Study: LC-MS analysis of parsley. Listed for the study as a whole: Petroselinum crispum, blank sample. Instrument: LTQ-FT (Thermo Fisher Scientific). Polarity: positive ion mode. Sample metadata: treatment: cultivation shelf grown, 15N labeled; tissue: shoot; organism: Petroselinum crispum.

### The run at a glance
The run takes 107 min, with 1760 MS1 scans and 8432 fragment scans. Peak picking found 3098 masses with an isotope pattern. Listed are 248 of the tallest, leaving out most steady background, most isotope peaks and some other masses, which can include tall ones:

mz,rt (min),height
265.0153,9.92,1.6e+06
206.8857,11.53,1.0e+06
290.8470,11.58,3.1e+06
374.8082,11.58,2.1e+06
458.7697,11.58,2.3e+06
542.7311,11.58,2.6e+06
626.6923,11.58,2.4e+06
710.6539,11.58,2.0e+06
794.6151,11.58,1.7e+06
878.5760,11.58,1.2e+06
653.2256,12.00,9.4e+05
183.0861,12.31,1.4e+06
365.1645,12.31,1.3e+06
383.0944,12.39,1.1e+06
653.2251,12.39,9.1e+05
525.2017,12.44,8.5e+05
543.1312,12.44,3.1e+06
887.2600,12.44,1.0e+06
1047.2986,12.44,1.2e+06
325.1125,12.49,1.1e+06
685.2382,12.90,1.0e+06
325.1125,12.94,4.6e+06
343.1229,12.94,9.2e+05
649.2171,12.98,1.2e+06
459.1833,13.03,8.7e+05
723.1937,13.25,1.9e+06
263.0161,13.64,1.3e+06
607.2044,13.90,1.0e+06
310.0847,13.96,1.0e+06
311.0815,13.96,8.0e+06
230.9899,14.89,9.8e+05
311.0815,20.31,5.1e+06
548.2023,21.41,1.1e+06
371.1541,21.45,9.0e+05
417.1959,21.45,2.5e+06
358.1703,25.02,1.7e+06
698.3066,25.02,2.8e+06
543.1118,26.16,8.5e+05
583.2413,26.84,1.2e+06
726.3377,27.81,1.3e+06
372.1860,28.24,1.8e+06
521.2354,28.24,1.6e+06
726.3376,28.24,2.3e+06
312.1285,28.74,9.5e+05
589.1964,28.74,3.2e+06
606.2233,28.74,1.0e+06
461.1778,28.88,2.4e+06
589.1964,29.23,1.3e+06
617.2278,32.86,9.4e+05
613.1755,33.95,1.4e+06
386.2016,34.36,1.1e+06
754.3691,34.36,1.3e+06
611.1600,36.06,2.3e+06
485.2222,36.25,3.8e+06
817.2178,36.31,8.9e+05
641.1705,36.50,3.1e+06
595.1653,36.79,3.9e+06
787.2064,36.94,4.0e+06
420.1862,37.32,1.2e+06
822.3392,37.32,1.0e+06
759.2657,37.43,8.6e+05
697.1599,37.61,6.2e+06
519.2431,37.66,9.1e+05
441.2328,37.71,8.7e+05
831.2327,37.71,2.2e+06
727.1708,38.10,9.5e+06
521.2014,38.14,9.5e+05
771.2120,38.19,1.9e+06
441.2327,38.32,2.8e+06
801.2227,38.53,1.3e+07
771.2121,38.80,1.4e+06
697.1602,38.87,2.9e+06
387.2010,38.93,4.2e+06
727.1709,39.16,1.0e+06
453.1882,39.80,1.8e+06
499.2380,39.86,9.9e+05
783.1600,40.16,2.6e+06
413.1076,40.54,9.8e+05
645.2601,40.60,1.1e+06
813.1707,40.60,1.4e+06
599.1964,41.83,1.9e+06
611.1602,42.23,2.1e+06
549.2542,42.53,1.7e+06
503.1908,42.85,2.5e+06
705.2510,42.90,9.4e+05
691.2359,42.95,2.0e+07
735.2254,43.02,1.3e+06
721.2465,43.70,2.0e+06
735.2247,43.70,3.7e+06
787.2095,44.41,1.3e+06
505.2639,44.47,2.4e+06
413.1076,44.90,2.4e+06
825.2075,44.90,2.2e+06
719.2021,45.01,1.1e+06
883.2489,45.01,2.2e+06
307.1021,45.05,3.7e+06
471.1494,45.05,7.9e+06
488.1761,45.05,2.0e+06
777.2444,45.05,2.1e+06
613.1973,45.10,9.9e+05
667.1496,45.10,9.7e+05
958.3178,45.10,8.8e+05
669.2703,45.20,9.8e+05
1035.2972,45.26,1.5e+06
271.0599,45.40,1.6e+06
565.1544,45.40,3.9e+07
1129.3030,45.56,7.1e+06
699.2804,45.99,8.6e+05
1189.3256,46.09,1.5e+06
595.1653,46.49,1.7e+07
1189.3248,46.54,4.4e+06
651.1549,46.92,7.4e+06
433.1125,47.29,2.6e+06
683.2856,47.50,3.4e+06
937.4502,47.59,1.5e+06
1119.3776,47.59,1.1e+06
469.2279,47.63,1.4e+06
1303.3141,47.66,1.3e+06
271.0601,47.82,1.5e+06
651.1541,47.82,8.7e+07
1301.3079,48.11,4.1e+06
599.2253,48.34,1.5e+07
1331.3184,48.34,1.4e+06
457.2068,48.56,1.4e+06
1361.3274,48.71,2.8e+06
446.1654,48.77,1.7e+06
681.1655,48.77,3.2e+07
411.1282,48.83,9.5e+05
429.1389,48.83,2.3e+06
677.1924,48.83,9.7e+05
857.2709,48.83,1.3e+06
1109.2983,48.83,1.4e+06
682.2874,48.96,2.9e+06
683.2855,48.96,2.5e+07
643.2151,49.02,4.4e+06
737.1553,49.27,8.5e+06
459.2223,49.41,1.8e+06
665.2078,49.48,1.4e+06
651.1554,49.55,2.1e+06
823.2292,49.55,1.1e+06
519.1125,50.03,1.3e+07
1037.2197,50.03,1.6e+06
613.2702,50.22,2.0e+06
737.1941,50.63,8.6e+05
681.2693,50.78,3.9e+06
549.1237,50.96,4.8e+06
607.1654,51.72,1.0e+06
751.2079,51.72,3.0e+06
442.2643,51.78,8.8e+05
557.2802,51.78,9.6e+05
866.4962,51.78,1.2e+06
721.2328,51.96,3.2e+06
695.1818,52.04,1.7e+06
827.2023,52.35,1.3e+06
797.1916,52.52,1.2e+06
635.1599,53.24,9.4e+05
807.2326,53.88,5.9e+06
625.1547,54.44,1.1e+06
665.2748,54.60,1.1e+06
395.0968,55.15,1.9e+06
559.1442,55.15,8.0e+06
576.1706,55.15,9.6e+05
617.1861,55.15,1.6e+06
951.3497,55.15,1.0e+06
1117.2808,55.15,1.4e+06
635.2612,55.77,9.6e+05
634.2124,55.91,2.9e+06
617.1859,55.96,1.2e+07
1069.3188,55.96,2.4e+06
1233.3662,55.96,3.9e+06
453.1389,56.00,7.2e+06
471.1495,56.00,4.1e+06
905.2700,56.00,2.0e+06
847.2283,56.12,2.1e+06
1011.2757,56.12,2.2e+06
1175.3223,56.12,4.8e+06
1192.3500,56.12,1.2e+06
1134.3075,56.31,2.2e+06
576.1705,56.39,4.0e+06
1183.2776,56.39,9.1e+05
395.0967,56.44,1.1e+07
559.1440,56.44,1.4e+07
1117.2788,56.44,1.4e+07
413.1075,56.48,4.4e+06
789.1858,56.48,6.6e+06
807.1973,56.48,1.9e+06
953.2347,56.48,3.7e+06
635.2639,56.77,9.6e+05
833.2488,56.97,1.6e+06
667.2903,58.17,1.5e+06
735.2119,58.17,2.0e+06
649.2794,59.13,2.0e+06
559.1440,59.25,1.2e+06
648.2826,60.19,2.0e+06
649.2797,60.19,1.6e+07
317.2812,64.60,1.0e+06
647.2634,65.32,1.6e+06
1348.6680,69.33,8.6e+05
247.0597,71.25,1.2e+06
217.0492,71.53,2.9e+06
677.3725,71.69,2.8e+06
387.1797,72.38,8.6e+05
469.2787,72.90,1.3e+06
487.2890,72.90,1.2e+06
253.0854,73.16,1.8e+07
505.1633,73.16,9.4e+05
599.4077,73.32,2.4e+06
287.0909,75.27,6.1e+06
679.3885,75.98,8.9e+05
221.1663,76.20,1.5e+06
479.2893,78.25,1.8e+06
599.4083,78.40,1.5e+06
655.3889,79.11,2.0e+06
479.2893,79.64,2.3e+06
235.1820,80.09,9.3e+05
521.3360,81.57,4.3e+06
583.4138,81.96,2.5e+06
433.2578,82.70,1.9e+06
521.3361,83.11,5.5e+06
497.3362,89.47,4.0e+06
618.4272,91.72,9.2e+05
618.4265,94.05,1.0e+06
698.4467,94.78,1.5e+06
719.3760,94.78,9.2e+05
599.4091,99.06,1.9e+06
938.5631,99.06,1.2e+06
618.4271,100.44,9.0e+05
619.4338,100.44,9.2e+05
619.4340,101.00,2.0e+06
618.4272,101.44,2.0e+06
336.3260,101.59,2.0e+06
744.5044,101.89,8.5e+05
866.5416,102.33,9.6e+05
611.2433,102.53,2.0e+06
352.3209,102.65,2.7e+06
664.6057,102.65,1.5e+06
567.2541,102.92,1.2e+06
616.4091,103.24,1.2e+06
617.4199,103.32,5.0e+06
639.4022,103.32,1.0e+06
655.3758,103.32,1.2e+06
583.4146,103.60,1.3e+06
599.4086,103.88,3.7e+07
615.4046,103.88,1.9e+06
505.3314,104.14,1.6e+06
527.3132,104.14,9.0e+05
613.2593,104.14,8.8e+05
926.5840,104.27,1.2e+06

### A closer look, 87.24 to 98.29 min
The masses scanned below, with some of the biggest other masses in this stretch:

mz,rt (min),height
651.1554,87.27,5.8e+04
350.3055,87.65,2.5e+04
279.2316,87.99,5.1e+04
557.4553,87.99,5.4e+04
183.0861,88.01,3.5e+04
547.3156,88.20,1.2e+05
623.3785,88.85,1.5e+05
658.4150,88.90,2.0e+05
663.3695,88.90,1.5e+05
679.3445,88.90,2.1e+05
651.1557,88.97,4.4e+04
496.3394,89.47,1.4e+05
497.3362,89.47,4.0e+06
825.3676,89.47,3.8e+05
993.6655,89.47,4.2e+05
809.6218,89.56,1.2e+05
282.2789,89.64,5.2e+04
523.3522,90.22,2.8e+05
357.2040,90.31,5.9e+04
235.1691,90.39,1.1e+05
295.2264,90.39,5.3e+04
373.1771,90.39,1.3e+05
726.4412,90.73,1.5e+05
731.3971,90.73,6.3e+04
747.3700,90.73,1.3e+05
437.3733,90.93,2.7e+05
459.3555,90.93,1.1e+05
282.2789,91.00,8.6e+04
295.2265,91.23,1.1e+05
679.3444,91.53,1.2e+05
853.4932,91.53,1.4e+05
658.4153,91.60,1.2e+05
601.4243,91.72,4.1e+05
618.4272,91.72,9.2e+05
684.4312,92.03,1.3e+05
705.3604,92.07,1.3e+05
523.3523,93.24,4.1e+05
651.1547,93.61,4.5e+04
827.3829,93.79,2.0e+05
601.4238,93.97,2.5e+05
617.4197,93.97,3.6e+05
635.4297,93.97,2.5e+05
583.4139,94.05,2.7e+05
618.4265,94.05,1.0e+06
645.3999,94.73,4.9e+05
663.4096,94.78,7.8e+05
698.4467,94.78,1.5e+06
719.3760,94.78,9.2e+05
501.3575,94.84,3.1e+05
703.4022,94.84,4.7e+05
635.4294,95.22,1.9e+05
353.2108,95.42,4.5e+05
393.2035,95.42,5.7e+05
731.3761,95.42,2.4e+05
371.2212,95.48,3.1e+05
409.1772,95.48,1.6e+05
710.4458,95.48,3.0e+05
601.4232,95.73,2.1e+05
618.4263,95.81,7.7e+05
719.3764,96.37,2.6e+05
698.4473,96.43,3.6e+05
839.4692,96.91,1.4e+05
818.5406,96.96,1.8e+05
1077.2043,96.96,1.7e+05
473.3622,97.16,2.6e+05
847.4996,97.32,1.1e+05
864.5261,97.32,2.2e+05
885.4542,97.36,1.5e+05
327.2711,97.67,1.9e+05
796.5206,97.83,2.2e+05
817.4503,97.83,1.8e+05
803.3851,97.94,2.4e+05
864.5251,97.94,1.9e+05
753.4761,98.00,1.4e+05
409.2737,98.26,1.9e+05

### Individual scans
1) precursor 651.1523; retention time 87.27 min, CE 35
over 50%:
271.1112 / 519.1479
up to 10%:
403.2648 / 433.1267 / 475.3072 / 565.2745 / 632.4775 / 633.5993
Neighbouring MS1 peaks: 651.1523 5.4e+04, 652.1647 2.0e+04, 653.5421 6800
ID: Ranked ion formulas (unconfirmed): C27H32NaO17+, score 0.52; C29H31O17+, score 0.19. Top candidate: [M+Na]+ of C27H32O17. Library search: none.

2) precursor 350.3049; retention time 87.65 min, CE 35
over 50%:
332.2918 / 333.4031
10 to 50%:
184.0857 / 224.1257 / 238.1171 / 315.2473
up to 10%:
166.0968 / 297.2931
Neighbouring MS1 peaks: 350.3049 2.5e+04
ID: Tentative composition C22H40NO2+. Much of the strong signal is not assigned to this ion.

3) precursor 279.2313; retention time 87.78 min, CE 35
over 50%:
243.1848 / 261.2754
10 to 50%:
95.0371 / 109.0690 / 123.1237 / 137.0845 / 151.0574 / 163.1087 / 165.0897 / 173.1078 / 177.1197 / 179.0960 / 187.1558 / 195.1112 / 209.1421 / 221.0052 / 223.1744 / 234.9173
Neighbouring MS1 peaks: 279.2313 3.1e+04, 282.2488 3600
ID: Tentative composition C18H31O2+. This scan alone may not settle the call. Much of the strong signal is not assigned to this ion.

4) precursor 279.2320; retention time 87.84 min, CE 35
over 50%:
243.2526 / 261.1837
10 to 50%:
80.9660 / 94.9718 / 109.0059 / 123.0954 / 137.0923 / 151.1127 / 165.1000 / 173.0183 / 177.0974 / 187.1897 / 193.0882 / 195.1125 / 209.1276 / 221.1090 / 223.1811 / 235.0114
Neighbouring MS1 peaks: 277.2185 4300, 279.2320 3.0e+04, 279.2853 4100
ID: Tentative composition C18H31O2+. This scan alone may not settle the call. Much of the strong signal is not assigned to this ion.

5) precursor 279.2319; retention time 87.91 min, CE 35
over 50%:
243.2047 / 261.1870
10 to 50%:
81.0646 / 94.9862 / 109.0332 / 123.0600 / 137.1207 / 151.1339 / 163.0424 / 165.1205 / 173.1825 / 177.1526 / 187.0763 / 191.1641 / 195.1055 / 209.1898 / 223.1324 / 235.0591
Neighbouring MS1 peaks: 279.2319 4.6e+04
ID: Tentative composition C18H31O2+. This scan alone may not settle the call. Much of the strong signal is not assigned to this ion.

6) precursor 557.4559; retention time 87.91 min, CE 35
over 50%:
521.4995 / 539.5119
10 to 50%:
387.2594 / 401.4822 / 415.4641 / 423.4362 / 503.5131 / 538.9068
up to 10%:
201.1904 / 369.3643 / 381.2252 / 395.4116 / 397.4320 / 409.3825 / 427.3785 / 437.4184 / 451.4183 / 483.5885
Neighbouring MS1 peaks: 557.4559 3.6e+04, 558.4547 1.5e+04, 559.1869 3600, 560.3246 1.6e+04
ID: Tentative composition C36H61O4+. Much of the strong signal is not assigned to this ion.

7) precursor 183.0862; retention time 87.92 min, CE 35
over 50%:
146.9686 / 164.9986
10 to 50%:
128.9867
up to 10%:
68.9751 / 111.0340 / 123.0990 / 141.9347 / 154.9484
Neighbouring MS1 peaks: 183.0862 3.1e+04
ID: Reads as siloxane background ion. This scan alone may not settle the call.

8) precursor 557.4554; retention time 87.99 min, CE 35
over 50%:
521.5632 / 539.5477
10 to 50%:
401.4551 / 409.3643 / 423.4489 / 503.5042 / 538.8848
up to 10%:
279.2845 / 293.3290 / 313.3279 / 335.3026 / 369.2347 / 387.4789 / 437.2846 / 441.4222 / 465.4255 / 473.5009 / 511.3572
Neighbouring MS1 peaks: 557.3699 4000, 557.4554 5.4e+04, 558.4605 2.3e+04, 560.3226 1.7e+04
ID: Tentative composition C36H61O4+. This scan alone may not settle the call. Much of the strong signal is not assigned to this ion.

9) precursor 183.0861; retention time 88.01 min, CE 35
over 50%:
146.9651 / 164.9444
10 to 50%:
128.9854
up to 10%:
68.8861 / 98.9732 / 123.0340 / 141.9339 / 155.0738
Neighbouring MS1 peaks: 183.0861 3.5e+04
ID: Reads as siloxane background ion. This scan alone may not settle the call.

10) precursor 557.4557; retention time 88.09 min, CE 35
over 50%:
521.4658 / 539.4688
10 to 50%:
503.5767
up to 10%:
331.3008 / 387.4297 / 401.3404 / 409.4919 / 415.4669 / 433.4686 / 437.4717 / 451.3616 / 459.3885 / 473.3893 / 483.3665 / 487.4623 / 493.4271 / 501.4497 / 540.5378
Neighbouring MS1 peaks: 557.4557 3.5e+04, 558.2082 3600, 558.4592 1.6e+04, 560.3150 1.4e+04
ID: Tentative composition C36H61O4+. Much of the strong signal is not assigned to this ion.

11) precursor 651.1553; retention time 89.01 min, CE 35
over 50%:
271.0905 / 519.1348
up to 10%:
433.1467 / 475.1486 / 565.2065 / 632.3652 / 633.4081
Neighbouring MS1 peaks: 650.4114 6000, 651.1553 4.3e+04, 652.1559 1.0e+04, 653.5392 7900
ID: Ranked ion formulas (unconfirmed): C21H37N2O17P2+, score 0.39. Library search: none.

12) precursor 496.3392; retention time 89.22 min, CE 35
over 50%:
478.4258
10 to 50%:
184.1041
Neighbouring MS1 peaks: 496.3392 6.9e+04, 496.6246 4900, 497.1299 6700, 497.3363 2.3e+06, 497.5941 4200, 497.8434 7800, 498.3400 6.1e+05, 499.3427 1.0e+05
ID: Tentative composition C24H51NO7P+. This scan alone may not settle the call. Much of the strong signal is not assigned to this ion.

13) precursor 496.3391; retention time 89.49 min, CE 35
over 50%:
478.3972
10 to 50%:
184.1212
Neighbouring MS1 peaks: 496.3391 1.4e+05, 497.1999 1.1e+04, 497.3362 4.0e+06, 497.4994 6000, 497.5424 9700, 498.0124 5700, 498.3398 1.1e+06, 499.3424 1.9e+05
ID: Tentative composition C24H51NO7P+. This scan alone may not settle the call. Much of the strong signal is not assigned to this ion.

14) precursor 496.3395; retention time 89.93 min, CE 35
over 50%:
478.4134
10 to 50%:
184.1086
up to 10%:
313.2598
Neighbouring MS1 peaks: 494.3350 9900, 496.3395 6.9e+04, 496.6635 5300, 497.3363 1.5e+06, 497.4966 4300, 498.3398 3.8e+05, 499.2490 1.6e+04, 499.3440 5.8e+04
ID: Tentative composition C24H51NO7P+. This scan alone may not settle the call. Much of the strong signal is not assigned to this ion.

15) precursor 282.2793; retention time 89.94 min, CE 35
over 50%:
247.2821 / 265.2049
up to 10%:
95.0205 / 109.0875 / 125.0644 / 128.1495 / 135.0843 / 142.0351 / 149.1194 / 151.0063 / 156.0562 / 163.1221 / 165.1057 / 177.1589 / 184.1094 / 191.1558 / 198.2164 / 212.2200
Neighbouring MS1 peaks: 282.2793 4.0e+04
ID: Tentative composition C18H36NO+. Much of the strong signal is not assigned to this ion.

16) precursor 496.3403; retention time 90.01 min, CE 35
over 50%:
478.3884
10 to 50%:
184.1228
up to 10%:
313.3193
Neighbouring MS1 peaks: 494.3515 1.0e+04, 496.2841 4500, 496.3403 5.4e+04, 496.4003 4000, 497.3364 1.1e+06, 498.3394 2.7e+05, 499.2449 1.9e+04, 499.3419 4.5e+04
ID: Tentative composition C24H51NO7P+. This scan alone may not settle the call. Much of the strong signal is not assigned to this ion.

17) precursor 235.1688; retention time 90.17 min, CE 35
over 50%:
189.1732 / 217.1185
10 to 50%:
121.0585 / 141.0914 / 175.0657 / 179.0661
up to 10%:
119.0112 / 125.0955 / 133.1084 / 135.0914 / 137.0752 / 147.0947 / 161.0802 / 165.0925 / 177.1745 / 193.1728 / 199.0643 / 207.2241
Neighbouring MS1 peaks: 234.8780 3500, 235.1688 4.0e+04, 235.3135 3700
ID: Tentative composition C15H23O2+. This spectrum alone may not be enough to confirm it. Much of the strong signal is not assigned to this ion.

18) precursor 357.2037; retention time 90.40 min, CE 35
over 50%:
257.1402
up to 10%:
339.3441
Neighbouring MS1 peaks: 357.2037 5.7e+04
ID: Tentative composition C20H30NaO4+. This ion alone may not settle the call. Much of the strong signal is not assigned to this ion.

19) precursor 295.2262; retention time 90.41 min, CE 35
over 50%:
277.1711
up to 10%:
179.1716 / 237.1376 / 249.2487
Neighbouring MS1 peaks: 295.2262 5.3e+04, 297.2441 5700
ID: Tentative composition C18H31O3+. This scan alone may not settle the call. Much of the strong signal is not assigned to this ion.

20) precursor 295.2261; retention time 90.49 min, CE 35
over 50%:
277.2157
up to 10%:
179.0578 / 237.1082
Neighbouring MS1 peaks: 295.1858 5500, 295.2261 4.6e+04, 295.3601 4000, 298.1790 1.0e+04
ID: Tentative composition C18H31O3+.
Peaks: 277.2157: C18H29O2+ loss of H2O

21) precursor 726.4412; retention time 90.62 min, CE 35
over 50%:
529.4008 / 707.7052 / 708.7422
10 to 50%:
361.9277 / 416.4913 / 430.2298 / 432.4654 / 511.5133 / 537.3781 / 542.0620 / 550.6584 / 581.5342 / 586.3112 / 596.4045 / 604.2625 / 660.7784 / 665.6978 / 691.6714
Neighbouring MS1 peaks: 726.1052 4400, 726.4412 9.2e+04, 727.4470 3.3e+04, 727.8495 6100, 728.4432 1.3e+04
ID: Tentative composition C38H64NO12+. This ion alone may not settle the call. Much of the strong signal is not assigned to this ion.

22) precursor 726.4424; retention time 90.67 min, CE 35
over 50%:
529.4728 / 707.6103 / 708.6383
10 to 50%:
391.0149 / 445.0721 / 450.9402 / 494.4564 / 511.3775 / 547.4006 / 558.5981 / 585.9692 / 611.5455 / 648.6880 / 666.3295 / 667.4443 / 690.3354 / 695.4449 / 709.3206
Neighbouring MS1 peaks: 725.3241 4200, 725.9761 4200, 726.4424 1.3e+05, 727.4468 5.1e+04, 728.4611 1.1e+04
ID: Tentative composition C38H64NO12+. This ion alone may not settle the call. Much of the strong signal is not assigned to this ion.

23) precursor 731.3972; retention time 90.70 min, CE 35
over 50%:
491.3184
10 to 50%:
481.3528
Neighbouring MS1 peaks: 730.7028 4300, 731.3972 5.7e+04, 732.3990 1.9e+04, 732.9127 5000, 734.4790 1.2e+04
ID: Appears at about the same time as scan 21, and the two masses fit one molecule, C38H60O12, as [M+NH4]+ there and [M+Na]+ here. That would make the ion C38H60NaO12+.
Peaks: 481.3528: C28H49O6+ | 491.3184: C23H48NaO9+

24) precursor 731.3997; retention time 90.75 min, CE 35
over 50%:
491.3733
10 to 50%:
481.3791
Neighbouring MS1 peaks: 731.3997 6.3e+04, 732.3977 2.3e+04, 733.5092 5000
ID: Appears at about the same time as scan 21, and together they fit one molecule, C38H60O12, as [M+NH4]+ there and [M+Na]+ here. So this ion is probably C38H60NaO12+.
Peaks: 491.3733: C30H51O5+

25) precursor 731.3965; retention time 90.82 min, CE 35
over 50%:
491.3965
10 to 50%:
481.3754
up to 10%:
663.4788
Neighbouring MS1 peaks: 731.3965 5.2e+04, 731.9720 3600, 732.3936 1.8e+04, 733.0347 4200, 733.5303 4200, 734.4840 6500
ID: Appears at about the same time as scan 21, and the two masses fit one molecule, C38H60O12, as [M+NH4]+ there and [M+Na]+ here. That would make the ion C38H60NaO12+.
Peaks: 481.3754: C25H53O8+ | 491.3965: C27H55O7+

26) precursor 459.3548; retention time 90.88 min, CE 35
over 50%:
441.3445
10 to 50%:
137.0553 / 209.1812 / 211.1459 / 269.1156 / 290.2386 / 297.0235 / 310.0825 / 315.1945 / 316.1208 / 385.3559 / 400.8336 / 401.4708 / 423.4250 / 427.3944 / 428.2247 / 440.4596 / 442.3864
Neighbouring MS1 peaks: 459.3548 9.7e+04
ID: Losses from the precursor: H2O to 441.3445, C2H2O3 to 385.3559. Formula: undetermined. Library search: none.

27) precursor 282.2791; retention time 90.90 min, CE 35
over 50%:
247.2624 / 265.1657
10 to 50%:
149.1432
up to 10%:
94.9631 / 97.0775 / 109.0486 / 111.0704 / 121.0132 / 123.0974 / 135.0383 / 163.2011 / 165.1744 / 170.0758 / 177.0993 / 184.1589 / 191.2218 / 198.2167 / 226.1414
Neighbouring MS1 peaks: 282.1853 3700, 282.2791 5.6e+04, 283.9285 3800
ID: Tentative composition C18H36NO+. Much of the strong signal is not assigned to this ion.

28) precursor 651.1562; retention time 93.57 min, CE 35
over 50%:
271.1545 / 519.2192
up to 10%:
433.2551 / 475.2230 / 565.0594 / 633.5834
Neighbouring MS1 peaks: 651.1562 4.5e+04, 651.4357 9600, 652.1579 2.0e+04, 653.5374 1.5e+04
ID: Tentative composition C27H32NaO17+. This scan alone may not settle the call.
Peaks: 271.1545: C14H23O5+

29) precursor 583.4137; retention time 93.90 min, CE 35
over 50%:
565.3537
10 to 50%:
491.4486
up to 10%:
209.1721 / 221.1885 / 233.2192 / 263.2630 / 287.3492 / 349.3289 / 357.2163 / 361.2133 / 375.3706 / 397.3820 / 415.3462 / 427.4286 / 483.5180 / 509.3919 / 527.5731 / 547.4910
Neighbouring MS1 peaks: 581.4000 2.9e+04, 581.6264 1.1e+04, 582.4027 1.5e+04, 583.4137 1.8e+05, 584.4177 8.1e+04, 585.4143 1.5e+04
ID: Tentative composition C40H55O3+. This ion alone may not settle the call. Much of the strong signal is not assigned to this ion.

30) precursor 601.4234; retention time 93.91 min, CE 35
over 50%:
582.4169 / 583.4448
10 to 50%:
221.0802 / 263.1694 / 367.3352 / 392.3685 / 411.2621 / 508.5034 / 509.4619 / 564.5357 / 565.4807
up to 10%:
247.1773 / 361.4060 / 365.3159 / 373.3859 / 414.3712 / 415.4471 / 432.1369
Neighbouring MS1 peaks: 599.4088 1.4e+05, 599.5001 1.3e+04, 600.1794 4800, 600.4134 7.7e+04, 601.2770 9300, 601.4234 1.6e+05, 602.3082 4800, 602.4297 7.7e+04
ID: Tentative composition C40H57O4+. This scan alone may not settle the call. Much of the strong signal is not assigned to this ion.

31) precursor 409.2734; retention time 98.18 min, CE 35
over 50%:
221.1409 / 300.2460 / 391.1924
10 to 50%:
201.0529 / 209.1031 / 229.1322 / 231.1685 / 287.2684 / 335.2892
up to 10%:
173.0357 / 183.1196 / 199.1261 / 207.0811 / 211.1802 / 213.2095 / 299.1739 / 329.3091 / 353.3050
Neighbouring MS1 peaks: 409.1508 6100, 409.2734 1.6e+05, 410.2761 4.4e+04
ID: Tentative composition C27H37O3+. Much of the strong signal is not assigned to this ion.

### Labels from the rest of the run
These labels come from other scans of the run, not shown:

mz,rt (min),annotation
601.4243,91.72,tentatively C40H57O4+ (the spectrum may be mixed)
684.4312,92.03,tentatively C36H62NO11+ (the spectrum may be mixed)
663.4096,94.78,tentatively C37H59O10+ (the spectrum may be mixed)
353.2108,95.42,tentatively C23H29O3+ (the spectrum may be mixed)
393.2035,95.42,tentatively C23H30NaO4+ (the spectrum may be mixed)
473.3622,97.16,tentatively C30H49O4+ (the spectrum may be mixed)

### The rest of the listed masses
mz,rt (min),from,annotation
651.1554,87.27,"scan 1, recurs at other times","unassigned (perhaps background, or a peak's tail)"
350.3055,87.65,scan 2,tentatively C22H40NO2+ (the spectrum may be mixed)
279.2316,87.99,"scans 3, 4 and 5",tentatively C18H31O2+ (the spectrum may be mixed)
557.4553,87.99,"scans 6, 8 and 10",tentatively C36H61O4+ (the spectrum may be mixed)
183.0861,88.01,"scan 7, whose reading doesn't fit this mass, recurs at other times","unassigned (perhaps background, or a peak's tail)"
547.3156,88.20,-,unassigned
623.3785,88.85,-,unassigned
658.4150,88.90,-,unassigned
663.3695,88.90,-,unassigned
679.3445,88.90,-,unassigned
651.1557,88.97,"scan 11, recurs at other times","unassigned (perhaps background, or a peak's tail)"
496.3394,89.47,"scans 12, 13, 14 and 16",tentatively C24H51NO7P+ (the spectrum may be mixed)
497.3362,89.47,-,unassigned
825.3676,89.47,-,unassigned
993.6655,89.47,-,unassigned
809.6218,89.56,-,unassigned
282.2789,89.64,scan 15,tentatively C18H36NO+ (the spectrum may be mixed)
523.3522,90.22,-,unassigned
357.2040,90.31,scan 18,tentatively C20H30NaO4+ (the spectrum may be mixed)
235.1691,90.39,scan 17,tentatively C15H23O2+ (the spectrum may be mixed)
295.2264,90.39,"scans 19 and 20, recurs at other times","tentatively C18H31O3+ (the spectrum may be mixed) (perhaps background, or a peak's tail)"
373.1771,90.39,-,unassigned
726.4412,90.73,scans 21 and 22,"tentatively C38H64NO12+ (the spectrum may be mixed), which with 731.3971 and 747.3700 fits [M+NH4]+ of C38H60O12"
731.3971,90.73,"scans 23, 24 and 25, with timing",probably [M+Na]+ of the molecule that gives 726.4412 (tentatively C38H60O12)
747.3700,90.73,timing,probably [M+K]+ of the molecule that gives 726.4412 (tentatively C38H60O12)
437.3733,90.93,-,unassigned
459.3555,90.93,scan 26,unassigned
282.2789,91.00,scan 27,tentatively C18H36NO+ (the spectrum may be mixed)
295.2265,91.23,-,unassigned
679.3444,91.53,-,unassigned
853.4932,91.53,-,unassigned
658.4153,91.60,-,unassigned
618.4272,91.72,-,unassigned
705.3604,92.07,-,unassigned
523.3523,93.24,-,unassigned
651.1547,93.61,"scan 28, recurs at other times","tentatively C27H32NaO17+ (perhaps background, or a peak's tail)"
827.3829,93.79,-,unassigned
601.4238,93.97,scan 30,tentatively C40H57O4+ (the spectrum may be mixed)
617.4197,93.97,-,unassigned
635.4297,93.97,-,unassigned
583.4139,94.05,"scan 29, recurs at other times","tentatively C40H55O3+ (the spectrum may be mixed) (perhaps background, or a peak's tail)"
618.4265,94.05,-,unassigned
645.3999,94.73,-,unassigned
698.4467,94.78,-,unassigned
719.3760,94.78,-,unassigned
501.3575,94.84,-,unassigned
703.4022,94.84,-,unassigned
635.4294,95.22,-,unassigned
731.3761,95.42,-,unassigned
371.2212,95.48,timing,probably [M+H]+ of the molecule that gives 393.2035 (tentatively C23H30O4)
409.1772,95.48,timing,probably [M+K]+ of the molecule that gives 393.2035 (tentatively C23H30O4)
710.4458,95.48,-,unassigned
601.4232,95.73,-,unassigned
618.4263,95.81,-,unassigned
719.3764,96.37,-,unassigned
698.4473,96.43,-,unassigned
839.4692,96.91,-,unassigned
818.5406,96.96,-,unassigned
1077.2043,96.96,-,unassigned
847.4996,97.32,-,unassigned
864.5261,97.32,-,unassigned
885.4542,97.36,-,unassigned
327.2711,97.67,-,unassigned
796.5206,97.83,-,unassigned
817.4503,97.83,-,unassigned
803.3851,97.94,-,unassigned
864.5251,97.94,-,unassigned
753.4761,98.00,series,"probably a PEG-type polymer or detergent, in a series with steps of C2H4O"
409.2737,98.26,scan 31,tentatively C27H37O3+ (the spectrum may be mixed)

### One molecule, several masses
- At 90.73 min, 3 masses probably come from one molecule, C38H60O12: 726.4412 [M+NH4]+, 731.3971 [M+Na]+ and 747.3700 [M+K]+.
- At 95.42 min, 3 masses probably come from one molecule, C23H30O4: 393.2035 [M+Na]+, 371.2212 [M+H]+ and 409.1772 [M+K]+.